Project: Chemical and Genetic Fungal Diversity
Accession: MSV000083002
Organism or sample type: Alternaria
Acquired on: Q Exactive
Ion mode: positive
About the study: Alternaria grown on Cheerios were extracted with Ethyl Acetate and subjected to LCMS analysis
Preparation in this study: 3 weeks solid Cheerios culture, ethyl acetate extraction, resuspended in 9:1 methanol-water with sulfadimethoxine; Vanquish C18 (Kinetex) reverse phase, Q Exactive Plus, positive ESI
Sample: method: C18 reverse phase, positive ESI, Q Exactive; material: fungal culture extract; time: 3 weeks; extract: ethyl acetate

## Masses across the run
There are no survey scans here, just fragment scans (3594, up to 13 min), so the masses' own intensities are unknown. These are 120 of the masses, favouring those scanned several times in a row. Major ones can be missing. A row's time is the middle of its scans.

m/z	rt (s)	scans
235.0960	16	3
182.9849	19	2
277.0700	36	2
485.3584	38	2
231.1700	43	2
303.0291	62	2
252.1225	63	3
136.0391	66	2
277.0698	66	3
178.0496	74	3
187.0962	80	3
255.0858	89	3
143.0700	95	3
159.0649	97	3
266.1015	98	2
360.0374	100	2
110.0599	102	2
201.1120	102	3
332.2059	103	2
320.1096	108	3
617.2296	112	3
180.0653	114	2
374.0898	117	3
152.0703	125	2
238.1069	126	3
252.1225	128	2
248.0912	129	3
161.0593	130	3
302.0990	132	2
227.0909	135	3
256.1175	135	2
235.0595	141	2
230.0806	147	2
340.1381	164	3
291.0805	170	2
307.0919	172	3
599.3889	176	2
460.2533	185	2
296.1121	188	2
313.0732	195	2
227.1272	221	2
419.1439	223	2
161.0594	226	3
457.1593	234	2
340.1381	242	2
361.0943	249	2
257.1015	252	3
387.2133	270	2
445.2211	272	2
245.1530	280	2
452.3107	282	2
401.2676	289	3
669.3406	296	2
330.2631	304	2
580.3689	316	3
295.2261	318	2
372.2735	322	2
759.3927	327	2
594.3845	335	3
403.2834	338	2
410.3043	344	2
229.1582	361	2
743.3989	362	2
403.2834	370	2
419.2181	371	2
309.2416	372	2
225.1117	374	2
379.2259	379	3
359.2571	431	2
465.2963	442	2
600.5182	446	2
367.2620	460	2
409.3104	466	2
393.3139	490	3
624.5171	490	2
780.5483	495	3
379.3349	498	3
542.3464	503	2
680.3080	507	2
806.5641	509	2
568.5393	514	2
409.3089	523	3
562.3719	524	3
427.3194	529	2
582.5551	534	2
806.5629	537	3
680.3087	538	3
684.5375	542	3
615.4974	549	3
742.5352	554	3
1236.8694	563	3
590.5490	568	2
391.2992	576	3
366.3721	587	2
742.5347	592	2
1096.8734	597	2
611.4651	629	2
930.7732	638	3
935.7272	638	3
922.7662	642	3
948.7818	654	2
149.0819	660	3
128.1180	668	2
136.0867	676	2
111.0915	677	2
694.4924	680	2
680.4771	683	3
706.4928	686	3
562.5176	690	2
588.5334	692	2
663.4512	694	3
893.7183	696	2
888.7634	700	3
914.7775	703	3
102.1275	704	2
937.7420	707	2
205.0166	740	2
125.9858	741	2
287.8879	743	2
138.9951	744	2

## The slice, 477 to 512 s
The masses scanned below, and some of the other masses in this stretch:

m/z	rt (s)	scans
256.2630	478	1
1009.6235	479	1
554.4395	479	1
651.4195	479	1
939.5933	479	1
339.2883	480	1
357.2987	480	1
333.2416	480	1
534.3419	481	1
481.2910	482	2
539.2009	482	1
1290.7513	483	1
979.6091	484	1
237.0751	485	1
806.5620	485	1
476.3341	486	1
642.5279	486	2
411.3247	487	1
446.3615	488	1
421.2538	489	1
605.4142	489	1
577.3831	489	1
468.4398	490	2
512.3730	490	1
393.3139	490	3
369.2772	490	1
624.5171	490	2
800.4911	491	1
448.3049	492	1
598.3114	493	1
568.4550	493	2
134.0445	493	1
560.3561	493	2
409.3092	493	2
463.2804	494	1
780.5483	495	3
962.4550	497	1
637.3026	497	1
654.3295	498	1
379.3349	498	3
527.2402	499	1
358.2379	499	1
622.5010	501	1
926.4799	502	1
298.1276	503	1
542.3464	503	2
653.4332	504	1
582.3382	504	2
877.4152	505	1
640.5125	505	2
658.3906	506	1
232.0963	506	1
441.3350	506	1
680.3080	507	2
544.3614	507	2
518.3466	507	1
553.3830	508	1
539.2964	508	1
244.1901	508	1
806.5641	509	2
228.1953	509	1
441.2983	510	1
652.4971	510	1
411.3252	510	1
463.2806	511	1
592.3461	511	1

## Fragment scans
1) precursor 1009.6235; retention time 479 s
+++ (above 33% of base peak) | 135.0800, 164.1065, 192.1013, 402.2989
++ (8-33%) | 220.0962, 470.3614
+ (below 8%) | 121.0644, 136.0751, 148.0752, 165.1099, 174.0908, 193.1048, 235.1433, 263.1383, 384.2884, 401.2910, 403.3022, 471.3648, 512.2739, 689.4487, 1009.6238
Low-mass fragments fit 164.1065 C10H14NO+, 135.0800 C9H11O+.

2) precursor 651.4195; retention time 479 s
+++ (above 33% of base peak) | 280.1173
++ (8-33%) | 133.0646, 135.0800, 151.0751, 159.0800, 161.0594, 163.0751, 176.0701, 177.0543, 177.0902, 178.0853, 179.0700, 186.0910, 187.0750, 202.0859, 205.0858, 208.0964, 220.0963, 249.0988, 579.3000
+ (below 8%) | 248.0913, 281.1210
Low-mass fragments fit 151.0751 C9H11O2+, 135.0800 C9H11O+. Ranked ion formulas (unconfirmed): C35H59N2O9+ 0.47.

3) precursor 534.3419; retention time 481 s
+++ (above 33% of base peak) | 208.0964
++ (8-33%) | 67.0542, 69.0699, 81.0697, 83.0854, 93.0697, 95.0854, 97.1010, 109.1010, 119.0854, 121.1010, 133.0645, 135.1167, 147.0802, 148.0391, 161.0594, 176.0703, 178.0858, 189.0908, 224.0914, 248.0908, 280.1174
Likely formula C30H47NO7 ([M+H]+, ion C30H48NO7+).
Assigned peaks:
- 280.1174 = C14H18NO5+
- 248.0908 = C13H14NO4+
- 224.0914 = C11H14NO4+
- 208.0964 = C11H14NO3+
- 189.0908 = C12H13O2+
- 178.0858 = C10H12NO2+
- 176.0703 = C10H10NO2+
- 161.0594 = C10H9O2+
- 148.0391 = C8H6NO2+
- 147.0802 = C10H11O+
- 135.1167 = C10H15+
- 133.0645 = C9H9O+
- 121.1010 = C9H13+
- 119.0854 = C9H11+
- 109.1010 = C8H13+
- 97.1010 = C7H13+
- 95.0854 = C7H11+
- 93.0697 = C7H9+
- 83.0854 = C6H11+
- 81.0697 = C6H9+
- 69.0699 = C5H9+
- 67.0542 = C5H7+

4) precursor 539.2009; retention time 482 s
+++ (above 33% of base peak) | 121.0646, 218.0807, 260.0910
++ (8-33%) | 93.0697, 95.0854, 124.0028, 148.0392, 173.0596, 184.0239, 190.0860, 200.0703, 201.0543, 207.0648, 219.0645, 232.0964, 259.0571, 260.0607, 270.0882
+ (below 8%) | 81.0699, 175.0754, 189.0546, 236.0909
Low-mass fragments fit 121.0646 C8H9O+, 95.0854 C7H11+, 93.0697 C7H9+, 81.0699 C6H9+. Ranked ion formulas (unconfirmed): C28H31N2O9+ 0.48.

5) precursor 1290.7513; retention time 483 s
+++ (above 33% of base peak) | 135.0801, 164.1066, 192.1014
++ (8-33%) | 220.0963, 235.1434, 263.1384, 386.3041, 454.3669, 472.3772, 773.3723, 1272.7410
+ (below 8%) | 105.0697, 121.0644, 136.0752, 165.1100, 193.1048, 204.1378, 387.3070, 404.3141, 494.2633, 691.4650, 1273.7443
Neutral losses: H2O to 1272.7410. Low-mass fragments fit 164.1066 C10H14NO+, 136.0752 C8H10NO+, 135.0801 C9H11O+.

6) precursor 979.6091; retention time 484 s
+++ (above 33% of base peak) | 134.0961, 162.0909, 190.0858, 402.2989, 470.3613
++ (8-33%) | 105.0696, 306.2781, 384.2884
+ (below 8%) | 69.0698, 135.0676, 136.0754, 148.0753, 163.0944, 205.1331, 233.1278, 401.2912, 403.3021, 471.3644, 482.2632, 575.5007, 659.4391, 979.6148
Low-mass fragments fit 134.0961 C9H12N+, 105.0696 C8H9+.

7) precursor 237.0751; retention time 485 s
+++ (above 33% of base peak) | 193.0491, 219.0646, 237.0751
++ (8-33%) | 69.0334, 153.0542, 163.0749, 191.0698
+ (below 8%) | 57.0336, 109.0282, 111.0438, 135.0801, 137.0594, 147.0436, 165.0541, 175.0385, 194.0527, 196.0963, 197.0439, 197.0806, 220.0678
Tentatively Radicinin, CC=Cc1cc2c(c(=O)o1)C(=O)C(O)C(C)O2 or a related isomer (C12H12O5, [M+H]+).
Assigned peaks:
- 237.0751 = precursor
- 219.0646 = C12H11O4+ (loss of H2O)
- 197.0439 = C9H9O5+ (loss of C3H4)
- 193.0491 = C10H9O4+ (loss of C2H4O)
- 191.0698 = C11H11O3+ (loss of CH2O2)
- 163.0749 = C10H11O2+ (loss of C2H2O3)
- 153.0542 = C8H9O3+ (loss of C4H4O2)
- 147.0436 = C9H7O2+ (loss of C3H6O3)
- 137.0594 = C8H9O2+
- 135.0801 = C9H11O+
- 111.0438 = C6H7O2+
- 69.0334 = C4H5O+
Chance of each structure for C12H12O5 [M+H]+:
- 0.34 Radicinin, CC=Cc1cc2c(c(=O)o1)C(=O)C(O)C(C)O2
- 0.12 CC=Cc1cc2c(c(=O)o1)C(=O)C(O)(CC)O2
- 0.54 something else

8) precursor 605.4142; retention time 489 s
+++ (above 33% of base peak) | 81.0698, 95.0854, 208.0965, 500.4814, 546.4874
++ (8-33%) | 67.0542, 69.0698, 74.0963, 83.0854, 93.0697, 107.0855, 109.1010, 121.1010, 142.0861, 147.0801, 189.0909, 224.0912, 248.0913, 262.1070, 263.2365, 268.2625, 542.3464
Ion formula probably C34H57N2O7+.
Assigned peaks:
- 542.3464 = C32H48NO6+
- 268.2625 = C17H34NO+
- 263.2365 = C18H31O+
- 262.1070 = C14H16NO4+
- 248.0913 = C13H14NO4+
- 224.0912 = C11H14NO4+
- 208.0965 = C11H14NO3+
- 189.0909 = C12H13O2+
- 147.0801 = C10H11O+
- 142.0861 = C7H12NO2+
- 121.1010 = C9H13+
- 109.1010 = C8H13+
- 107.0855 = C8H11+
- 95.0854 = C7H11+
- 93.0697 = C7H9+
- 83.0854 = C6H11+
- 81.0698 = C6H9+
- 74.0963 = C4H12N+
- 69.0698 = C5H9+
- 67.0542 = C5H7+

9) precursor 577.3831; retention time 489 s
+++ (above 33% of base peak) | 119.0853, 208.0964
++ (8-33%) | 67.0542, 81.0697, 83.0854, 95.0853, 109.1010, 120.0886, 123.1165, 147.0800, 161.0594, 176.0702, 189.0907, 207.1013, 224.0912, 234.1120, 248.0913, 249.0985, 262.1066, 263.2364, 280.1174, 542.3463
Likely formula C32H49NO7 ([M+NH4]+, ion C32H53N2O7+).
Assigned peaks:
- 542.3463 = C32H48NO6+ (loss of H2O + NH3)
- 280.1174 = C14H18NO5+
- 263.2364 = C18H31O+
- 262.1066 = C14H16NO4+
- 248.0913 = C13H14NO4+
- 234.1120 = C13H16NO3+
- 224.0912 = C11H14NO4+
- 208.0964 = C11H14NO3+
- 207.1013 = C12H15O3+
- 189.0907 = C12H13O2+
- 176.0702 = C10H10NO2+
- 161.0594 = C10H9O2+
- 147.0800 = C10H11O+
- 123.1165 = C9H15+
- 119.0853 = C9H11+
- 109.1010 = C8H13+
- 95.0853 = C7H11+
- 83.0854 = C6H11+
- 81.0697 = C6H9+
- 67.0542 = C5H7+

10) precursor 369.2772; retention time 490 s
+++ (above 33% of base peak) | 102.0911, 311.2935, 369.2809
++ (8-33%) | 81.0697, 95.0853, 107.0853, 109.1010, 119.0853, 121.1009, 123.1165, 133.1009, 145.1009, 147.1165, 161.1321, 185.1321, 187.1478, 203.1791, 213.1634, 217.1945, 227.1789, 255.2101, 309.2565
Neutral losses: C2H4O2 to 309.2565. Low-mass fragments fit 161.1321 C12H17+, 147.1165 C11H15+, 145.1009 C11H13+, 133.1009 C10H13+, 123.1165 C9H15+, 121.1009 C9H13+, 119.0853 C9H11+, 109.1010 C8H13+, 107.0853 C8H11+, 102.0911 C5H12NO+, 95.0853 C7H11+, 81.0697 C6H9+.

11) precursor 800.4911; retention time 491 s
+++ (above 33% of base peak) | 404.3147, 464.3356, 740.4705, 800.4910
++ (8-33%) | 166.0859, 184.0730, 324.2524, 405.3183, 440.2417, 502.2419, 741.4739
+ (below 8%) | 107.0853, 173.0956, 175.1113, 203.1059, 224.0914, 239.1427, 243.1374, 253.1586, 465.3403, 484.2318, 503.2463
Neutral losses: C2H4O2 to 740.4705. Low-mass fragments fit 107.0853 C8H11+.

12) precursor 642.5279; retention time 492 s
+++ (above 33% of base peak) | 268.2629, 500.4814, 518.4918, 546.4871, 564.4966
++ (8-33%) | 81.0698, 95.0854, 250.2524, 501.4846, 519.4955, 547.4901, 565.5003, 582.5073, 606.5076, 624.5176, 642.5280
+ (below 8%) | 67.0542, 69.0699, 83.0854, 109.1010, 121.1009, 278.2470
Ion formula probably C37H72NO7+.
Assigned peaks:
- 642.5280 = precursor
- 624.5176 = C37H70NO6+ (loss of H2O)
- 606.5076 = C37H68NO5+ (loss of 2 H2O)
- 582.5073 = C35H68NO5+ (loss of C2H4O2)
- 564.4966 = C35H66NO4+ (loss of C2H6O3)
- 546.4871 = C35H64NO3+
- 518.4918 = C34H64NO2+
- 500.4814 = C34H62NO+
- 278.2470 = C18H32NO+
- 268.2629 = C17H34NO+
- 250.2524 = C17H32N+
- 121.1009 = C9H13+
- 109.1010 = C8H13+
- 95.0854 = C7H11+
- 83.0854 = C6H11+
- 81.0698 = C6H9+
- 69.0699 = C5H9+
- 67.0542 = C5H7+

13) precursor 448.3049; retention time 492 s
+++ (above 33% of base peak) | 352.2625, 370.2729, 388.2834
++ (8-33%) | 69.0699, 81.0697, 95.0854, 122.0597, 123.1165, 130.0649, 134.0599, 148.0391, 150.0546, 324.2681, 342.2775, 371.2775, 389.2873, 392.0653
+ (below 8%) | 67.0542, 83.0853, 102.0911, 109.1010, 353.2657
Composition C26H42NO5+; not identified further.
Assigned peaks:
- 388.2834 = C24H38NO3+ (loss of C2H4O2)
- 370.2729 = C24H36NO2+ (loss of C2H6O3)
- 352.2625 = C24H34NO+
- 342.2775 = C23H36NO+
- 324.2681 = C23H34N+
- 150.0546 = C8H8NO2+
- 148.0391 = C8H6NO2+
- 134.0599 = C8H8NO+
- 130.0649 = C9H8N+
- 123.1165 = C9H15+
- 122.0597 = C7H8NO+
- 109.1010 = C8H13+
- 102.0911 = C5H12NO+
- 95.0854 = C7H11+
- 83.0853 = C6H11+
- 81.0697 = C6H9+
- 69.0699 = C5H9+
- 67.0542 = C5H7+

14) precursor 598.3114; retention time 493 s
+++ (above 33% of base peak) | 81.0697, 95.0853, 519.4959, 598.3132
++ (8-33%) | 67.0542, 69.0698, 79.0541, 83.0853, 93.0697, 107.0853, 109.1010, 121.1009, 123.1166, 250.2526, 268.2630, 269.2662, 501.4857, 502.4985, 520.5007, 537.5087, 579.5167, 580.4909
Elutes with scan 9, and the two masses fit one molecule, C32H49NO7, as [M+NH4]+ there and [M+K]+ here. The ion is then C32H49KNO7+.
Assigned peaks:
- 598.3132 = precursor
- 268.2630 = C17H34NO+
- 250.2526 = C17H32N+
- 123.1166 = C9H15+
- 121.1009 = C9H13+
- 109.1010 = C8H13+
- 107.0853 = C8H11+
- 95.0853 = C7H11+
- 93.0697 = C7H9+
- 83.0853 = C6H11+
- 81.0697 = C6H9+
- 79.0541 = C6H7+
- 69.0698 = C5H9+
- 67.0542 = C5H7+

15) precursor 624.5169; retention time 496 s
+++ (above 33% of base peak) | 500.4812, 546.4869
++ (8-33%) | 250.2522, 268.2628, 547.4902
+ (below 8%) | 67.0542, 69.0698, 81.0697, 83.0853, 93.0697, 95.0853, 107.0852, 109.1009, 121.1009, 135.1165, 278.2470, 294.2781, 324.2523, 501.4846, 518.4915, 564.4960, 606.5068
Composition C37H70NO6+; not identified further.
Assigned peaks:
- 606.5068 = C37H68NO5+ (loss of H2O)
- 564.4960 = C35H66NO4+ (loss of C2H4O2)
- 546.4869 = C35H64NO3+ (loss of C2H6O3)
- 518.4915 = C34H64NO2+
- 500.4812 = C34H62NO+
- 324.2523 = C19H34NO3+
- 278.2470 = C18H32NO+
- 268.2628 = C17H34NO+
- 250.2522 = C17H32N+
- 121.1009 = C9H13+
- 95.0853 = C7H11+
- 81.0697 = C6H9+
- 69.0698 = C5H9+
- 67.0542 = C5H7+

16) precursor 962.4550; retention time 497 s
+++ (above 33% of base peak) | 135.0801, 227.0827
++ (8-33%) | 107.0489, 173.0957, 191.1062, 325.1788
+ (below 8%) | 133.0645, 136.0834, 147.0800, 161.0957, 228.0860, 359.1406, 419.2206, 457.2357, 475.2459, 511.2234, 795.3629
Low-mass fragments fit 135.0801 C9H11O+, 107.0489 C7H7O+.

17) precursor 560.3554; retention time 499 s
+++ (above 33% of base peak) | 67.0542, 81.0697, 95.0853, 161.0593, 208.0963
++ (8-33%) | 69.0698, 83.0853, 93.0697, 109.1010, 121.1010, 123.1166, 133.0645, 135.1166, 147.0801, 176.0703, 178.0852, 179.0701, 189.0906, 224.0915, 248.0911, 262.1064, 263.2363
Appears at about the same time as scan 9, and together they fit one molecule, C32H49NO7, as [M+NH4]+ there and [M+H]+ here. That would make the ion C32H50NO7+.
Assigned peaks:
- 263.2363 = C18H31O+
- 262.1064 = C14H16NO4+
- 248.0911 = C13H14NO4+
- 224.0915 = C11H14NO4+
- 208.0963 = C11H14NO3+
- 189.0906 = C12H13O2+
- 179.0701 = C10H11O3+
- 178.0852 = C10H12NO2+
- 176.0703 = C10H10NO2+
- 161.0593 = C10H9O2+
- 147.0801 = C10H11O+
- 135.1166 = C10H15+
- 133.0645 = C9H9O+
- 123.1166 = C9H15+
- 121.1010 = C9H13+
- 109.1010 = C8H13+
- 95.0853 = C7H11+
- 93.0697 = C7H9+
- 83.0853 = C6H11+
- 81.0697 = C6H9+
- 69.0698 = C5H9+
- 67.0542 = C5H7+

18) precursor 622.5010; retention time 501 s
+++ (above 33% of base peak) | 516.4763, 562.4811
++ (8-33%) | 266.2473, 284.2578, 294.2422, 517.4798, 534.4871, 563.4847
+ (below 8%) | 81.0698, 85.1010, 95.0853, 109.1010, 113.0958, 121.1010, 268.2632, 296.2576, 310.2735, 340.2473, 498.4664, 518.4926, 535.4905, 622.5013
Ion formula probably C37H68NO6+. Another ion of the same compound would help confirm this.
Assigned peaks:
- 622.5013 = precursor
- 562.4811 = C35H64NO4+ (loss of C2H4O2)
- 534.4871 = C34H64NO3+ (loss of C3H4O3)
- 516.4763 = C34H62NO2+
- 294.2422 = C18H32NO2+
- 284.2578 = C17H34NO2+
- 266.2473 = C17H32NO+
- 121.1010 = C9H13+
- 113.0958 = C7H13O+
- 95.0853 = C7H11+
- 85.1010 = C6H13+
- 81.0698 = C6H9+

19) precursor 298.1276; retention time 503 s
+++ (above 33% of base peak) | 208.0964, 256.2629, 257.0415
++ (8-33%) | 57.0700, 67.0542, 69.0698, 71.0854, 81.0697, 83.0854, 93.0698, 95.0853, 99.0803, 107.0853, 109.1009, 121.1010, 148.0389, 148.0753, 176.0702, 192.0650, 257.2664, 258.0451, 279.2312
Ion formula probably C14H20NO6+.
Assigned peaks:
- 208.0964 = C11H14NO3+ (loss of C3H6O3)
- 192.0650 = C10H10NO3+
- 176.0702 = C10H10NO2+
- 148.0753 = C9H10NO+
- 148.0389 = C8H6NO2+
- 121.1010 = C9H13+
- 109.1009 = C8H13+
- 107.0853 = C8H11+
- 99.0803 = C6H11O+
- 95.0853 = C7H11+
- 93.0698 = C7H9+
- 83.0854 = C6H11+
- 81.0697 = C6H9+
- 71.0854 = C5H11+
- 69.0698 = C5H9+
- 67.0542 = C5H7+
- 57.0700 = C4H9+

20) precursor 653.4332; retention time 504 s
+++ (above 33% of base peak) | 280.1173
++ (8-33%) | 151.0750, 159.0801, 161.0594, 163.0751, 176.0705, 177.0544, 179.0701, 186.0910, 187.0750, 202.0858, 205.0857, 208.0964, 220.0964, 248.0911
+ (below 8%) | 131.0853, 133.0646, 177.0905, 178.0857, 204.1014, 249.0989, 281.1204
Low-mass fragments fit 131.0853 C10H11+.

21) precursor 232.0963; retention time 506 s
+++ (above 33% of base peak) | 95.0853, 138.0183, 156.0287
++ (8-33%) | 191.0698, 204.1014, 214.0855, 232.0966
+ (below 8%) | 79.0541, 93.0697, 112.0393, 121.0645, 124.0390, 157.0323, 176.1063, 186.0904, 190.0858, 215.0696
Ion formula probably C13H14NO3+.
Assigned peaks:
- 232.0966 = precursor
- 214.0855 = C13H12NO2+ (loss of H2O)
- 204.1014 = C12H14NO2+ (loss of CO)
- 191.0698 = C11H11O3+ (loss of C2H3N)
- 138.0183 = C6H4NO3+ (loss of C7H10)
- 121.0645 = C8H9O+
- 95.0853 = C7H11+
Chance of each structure for C13H13NO3 [M+H]+:
- 0.13 C=C1NC(=O)C(C(=O)C=CC=CC=CC)=C1O (in silico)
- 0.87 something else

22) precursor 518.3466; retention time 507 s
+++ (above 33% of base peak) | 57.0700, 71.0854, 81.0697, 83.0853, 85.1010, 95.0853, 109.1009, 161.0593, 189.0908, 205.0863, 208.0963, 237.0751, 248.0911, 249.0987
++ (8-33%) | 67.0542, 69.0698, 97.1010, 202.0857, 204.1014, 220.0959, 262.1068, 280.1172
Composition C30H48NO6+; not identified further.
Assigned peaks:
- 280.1172 = C14H18NO5+
- 262.1068 = C14H16NO4+
- 249.0987 = C13H15NO4+•
- 248.0911 = C13H14NO4+
- 237.0751 = C12H13O5+
- 220.0959 = C12H14NO3+
- 208.0963 = C11H14NO3+
- 205.0863 = C12H13O3+
- 204.1014 = C12H14NO2+
- 202.0857 = C12H12NO2+
- 189.0908 = C12H13O2+
- 161.0593 = C10H9O2+
- 109.1009 = C8H13+
- 97.1010 = C7H13+
- 95.0853 = C7H11+
- 85.1010 = C6H13+
- 83.0853 = C6H11+
- 81.0697 = C6H9+
- 71.0854 = C5H11+
- 69.0698 = C5H9+
- 67.0542 = C5H7+
- 57.0700 = C4H9+

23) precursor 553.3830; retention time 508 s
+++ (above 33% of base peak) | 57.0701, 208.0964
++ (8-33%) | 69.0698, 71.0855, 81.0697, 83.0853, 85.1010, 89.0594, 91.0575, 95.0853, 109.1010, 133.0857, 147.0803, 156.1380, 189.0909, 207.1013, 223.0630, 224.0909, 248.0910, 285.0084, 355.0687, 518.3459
Neutral losses: H2O + NH3 to 518.3459. Low-mass fragments fit 156.1380 C9H18NO+, 133.0857 C6H13O3+, 109.1010 C8H13+, 95.0853 C7H11+, 89.0594 C4H9O2+, 85.1010 C6H13+, 83.0853 C6H11+, 81.0697 C6H9+, 71.0855 C5H11+, 69.0698 C5H9+, 57.0701 C4H9+.

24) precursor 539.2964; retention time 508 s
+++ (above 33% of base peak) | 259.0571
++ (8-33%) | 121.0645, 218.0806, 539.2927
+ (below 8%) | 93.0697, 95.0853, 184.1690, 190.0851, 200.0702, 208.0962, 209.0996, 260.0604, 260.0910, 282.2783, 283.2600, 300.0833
Low-mass fragments fit 121.0645 C8H9O+.

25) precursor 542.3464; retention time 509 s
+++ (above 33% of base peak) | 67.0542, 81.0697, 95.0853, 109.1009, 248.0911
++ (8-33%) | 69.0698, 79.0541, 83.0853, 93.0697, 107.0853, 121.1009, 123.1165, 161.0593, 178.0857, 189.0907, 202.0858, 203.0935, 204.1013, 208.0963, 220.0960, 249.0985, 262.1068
Ion formula probably C32H48NO6+.
Assigned peaks:
- 262.1068 = C14H16NO4+
- 249.0985 = C13H15NO4+•
- 248.0911 = C13H14NO4+
- 220.0960 = C12H14NO3+
- 208.0963 = C11H14NO3+
- 204.1013 = C12H14NO2+
- 203.0935 = C12H13NO2+•
- 202.0858 = C12H12NO2+
- 189.0907 = C12H13O2+
- 178.0857 = C10H12NO2+
- 161.0593 = C10H9O2+
- 123.1165 = C9H15+
- 121.1009 = C9H13+
- 109.1009 = C8H13+
- 107.0853 = C8H11+
- 95.0853 = C7H11+
- 93.0697 = C7H9+
- 83.0853 = C6H11+
- 81.0697 = C6H9+
- 79.0541 = C6H7+
- 69.0698 = C5H9+
- 67.0542 = C5H7+

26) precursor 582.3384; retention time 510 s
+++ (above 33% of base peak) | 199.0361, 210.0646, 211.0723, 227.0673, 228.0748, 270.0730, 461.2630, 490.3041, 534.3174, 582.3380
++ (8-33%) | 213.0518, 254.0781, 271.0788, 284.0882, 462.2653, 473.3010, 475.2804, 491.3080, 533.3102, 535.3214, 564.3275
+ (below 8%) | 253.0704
Ion formula probably C32H49NNaO7+. Another ion of the same compound would help confirm this.
Assigned peaks:
- 582.3380 = precursor
- 564.3275 = C32H47NNaO6+ (loss of H2O)
- 534.3174 = C31H45NNaO5+ (loss of CH4O2)
- 490.3041 = C30H43NaO4+•
- 475.2804 = C29H40NaO4+
- 473.3010 = C30H42NaO3+
- 284.0882 = C14H15NNaO4+
- 270.0730 = C13H13NNaO4+
- 254.0781 = C13H13NNaO3+
- 253.0704 = C12H13O6+
- 228.0748 = C12H13NaO3+•
- 227.0673 = C12H12NaO3+
- 213.0518 = C11H10NaO3+
- 211.0723 = C12H12NaO2+
- 210.0646 = C12H11NaO2+•
- 199.0361 = C10H8NaO3+

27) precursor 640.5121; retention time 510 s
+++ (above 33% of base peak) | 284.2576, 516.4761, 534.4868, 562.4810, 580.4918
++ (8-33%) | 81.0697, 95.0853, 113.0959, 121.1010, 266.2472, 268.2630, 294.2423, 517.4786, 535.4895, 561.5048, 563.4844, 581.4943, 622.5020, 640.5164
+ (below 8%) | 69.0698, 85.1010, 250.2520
Likely formula C37H69NO7 ([M+H]+, ion C37H70NO7+).
Assigned peaks:
- 640.5164 = precursor
- 622.5020 = C37H68NO6+ (loss of H2O)
- 580.4918 = C35H66NO5+ (loss of C2H4O2)
- 562.4810 = C35H64NO4+ (loss of C2H6O3)
- 534.4868 = C34H64NO3+
- 516.4761 = C34H62NO2+
- 294.2423 = C18H32NO2+
- 284.2576 = C17H34NO2+
- 268.2630 = C17H34NO+
- 266.2472 = C17H32NO+
- 250.2520 = C17H32N+
- 121.1010 = C9H13+
- 113.0959 = C7H13O+
- 95.0853 = C7H11+
- 85.1010 = C6H13+
- 81.0697 = C6H9+
- 69.0698 = C5H9+

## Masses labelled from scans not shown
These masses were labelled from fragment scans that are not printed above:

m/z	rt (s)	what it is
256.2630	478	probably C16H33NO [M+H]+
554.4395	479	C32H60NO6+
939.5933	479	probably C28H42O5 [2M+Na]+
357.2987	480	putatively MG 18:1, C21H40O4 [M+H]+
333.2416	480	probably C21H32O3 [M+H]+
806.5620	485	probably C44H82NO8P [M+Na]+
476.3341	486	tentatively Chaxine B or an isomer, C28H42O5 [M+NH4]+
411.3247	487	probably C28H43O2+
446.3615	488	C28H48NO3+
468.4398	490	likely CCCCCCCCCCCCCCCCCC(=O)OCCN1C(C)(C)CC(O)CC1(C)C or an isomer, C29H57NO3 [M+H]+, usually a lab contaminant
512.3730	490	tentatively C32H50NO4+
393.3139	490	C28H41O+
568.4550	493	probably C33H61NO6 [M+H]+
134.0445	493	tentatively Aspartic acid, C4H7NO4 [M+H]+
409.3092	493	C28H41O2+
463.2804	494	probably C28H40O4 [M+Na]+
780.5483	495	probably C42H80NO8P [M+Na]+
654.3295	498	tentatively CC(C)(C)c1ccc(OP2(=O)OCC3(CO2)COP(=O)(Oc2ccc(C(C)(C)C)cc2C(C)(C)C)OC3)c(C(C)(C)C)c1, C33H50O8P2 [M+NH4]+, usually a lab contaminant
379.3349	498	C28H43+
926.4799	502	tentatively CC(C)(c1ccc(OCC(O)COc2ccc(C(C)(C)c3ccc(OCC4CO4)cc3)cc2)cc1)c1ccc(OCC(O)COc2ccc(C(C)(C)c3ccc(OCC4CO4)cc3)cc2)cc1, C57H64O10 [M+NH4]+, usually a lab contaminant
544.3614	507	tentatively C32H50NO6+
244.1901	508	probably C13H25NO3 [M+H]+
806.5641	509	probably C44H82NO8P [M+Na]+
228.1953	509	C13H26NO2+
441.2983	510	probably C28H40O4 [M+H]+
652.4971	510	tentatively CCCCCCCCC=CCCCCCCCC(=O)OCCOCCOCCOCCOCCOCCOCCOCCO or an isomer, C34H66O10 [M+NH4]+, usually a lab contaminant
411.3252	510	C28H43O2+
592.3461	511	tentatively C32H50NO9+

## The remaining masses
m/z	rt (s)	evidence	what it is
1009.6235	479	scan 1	unlabelled
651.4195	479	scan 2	unlabelled
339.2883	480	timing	probably [M+H-H2O]+ of the molecule that gives 357.2987 (putatively MG 18:1)
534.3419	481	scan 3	probably C30H47NO7 [M+H]+
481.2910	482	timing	probably [M+Na]+ of the molecule that gives 476.3341 (tentatively Chaxine B or an isomer)
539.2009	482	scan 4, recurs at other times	unlabelled (perhaps background, or a peak's tail)
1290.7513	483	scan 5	unlabelled
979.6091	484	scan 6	unlabelled
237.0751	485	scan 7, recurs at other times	tentatively Radicinin or an isomer, C12H12O5 [M+H]+ (perhaps background, or a peak's tail)
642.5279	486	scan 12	tentatively C37H72NO7+
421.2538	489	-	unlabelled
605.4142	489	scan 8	tentatively C34H57N2O7+
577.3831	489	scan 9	probably C32H49NO7 [M+NH4]+
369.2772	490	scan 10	unlabelled
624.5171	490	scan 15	C37H70NO6+
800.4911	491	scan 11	unlabelled
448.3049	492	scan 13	C26H42NO5+
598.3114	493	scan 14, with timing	probably [M+K]+ of the molecule that gives 577.3831 (C32H49NO7)
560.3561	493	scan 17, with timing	probably [M+H]+ of the molecule that gives 577.3831 (C32H49NO7)
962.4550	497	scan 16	unlabelled
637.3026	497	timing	probably [M+H]+ of the molecule that gives 654.3295 (C33H50O8P2), usually a lab contaminant
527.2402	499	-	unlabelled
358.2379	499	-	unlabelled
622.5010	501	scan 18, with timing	probably [M+H-H2O]+ of the molecule that gives 640.5125 (C37H69NO7)
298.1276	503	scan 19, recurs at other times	tentatively C14H20NO6+ (perhaps background, or a peak's tail)
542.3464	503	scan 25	tentatively C32H48NO6+
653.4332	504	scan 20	unlabelled
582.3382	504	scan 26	tentatively C32H49NNaO7+
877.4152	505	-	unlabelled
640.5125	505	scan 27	probably C37H69NO7 [M+H]+
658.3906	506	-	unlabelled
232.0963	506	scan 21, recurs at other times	tentatively C13H14NO3+ (perhaps background, or a peak's tail)
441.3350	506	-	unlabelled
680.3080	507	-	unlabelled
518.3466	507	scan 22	C30H48NO6+
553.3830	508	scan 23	unlabelled
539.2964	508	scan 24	unlabelled
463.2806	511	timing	probably [M+Na]+ of the molecule that gives 441.2983 (C28H40O4)

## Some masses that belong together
- At 480 s, 2 masses probably come from one molecule, putatively MG 18:1 (C21H40O4): 357.2987 [M+H]+ and 339.2883 [M+H-H2O]+.
- At 486 s, 2 masses probably come from one molecule, tentatively Chaxine B or an isomer (C28H42O5): 476.3341 [M+NH4]+ and 481.2910 [M+Na]+.
- At 489 s, 3 masses probably come from one molecule, C32H49NO7: 577.3831 [M+NH4]+, 560.3561 [M+H]+ and 598.3114 [M+K]+.
- At 498 s, 2 masses probably come from one molecule, tentatively CC(C)(C)c1ccc(OP2(=O)OCC3(CO2)COP(=O)(Oc2ccc(C(C)(C)C)cc2C(C)(C)C)OC3)c(C(C)(C)C)c1 (C33H50O8P2), usually a lab contaminant: 654.3295 [M+NH4]+ and 637.3026 [M+H]+.
- At 505 s, 2 masses probably come from one molecule, C37H69NO7: 640.5125 [M+H]+ and 622.5010 [M+H-H2O]+.
- At 510 s, 2 masses probably come from one molecule, C28H40O4: 441.2983 [M+H]+ and 463.2806 [M+Na]+.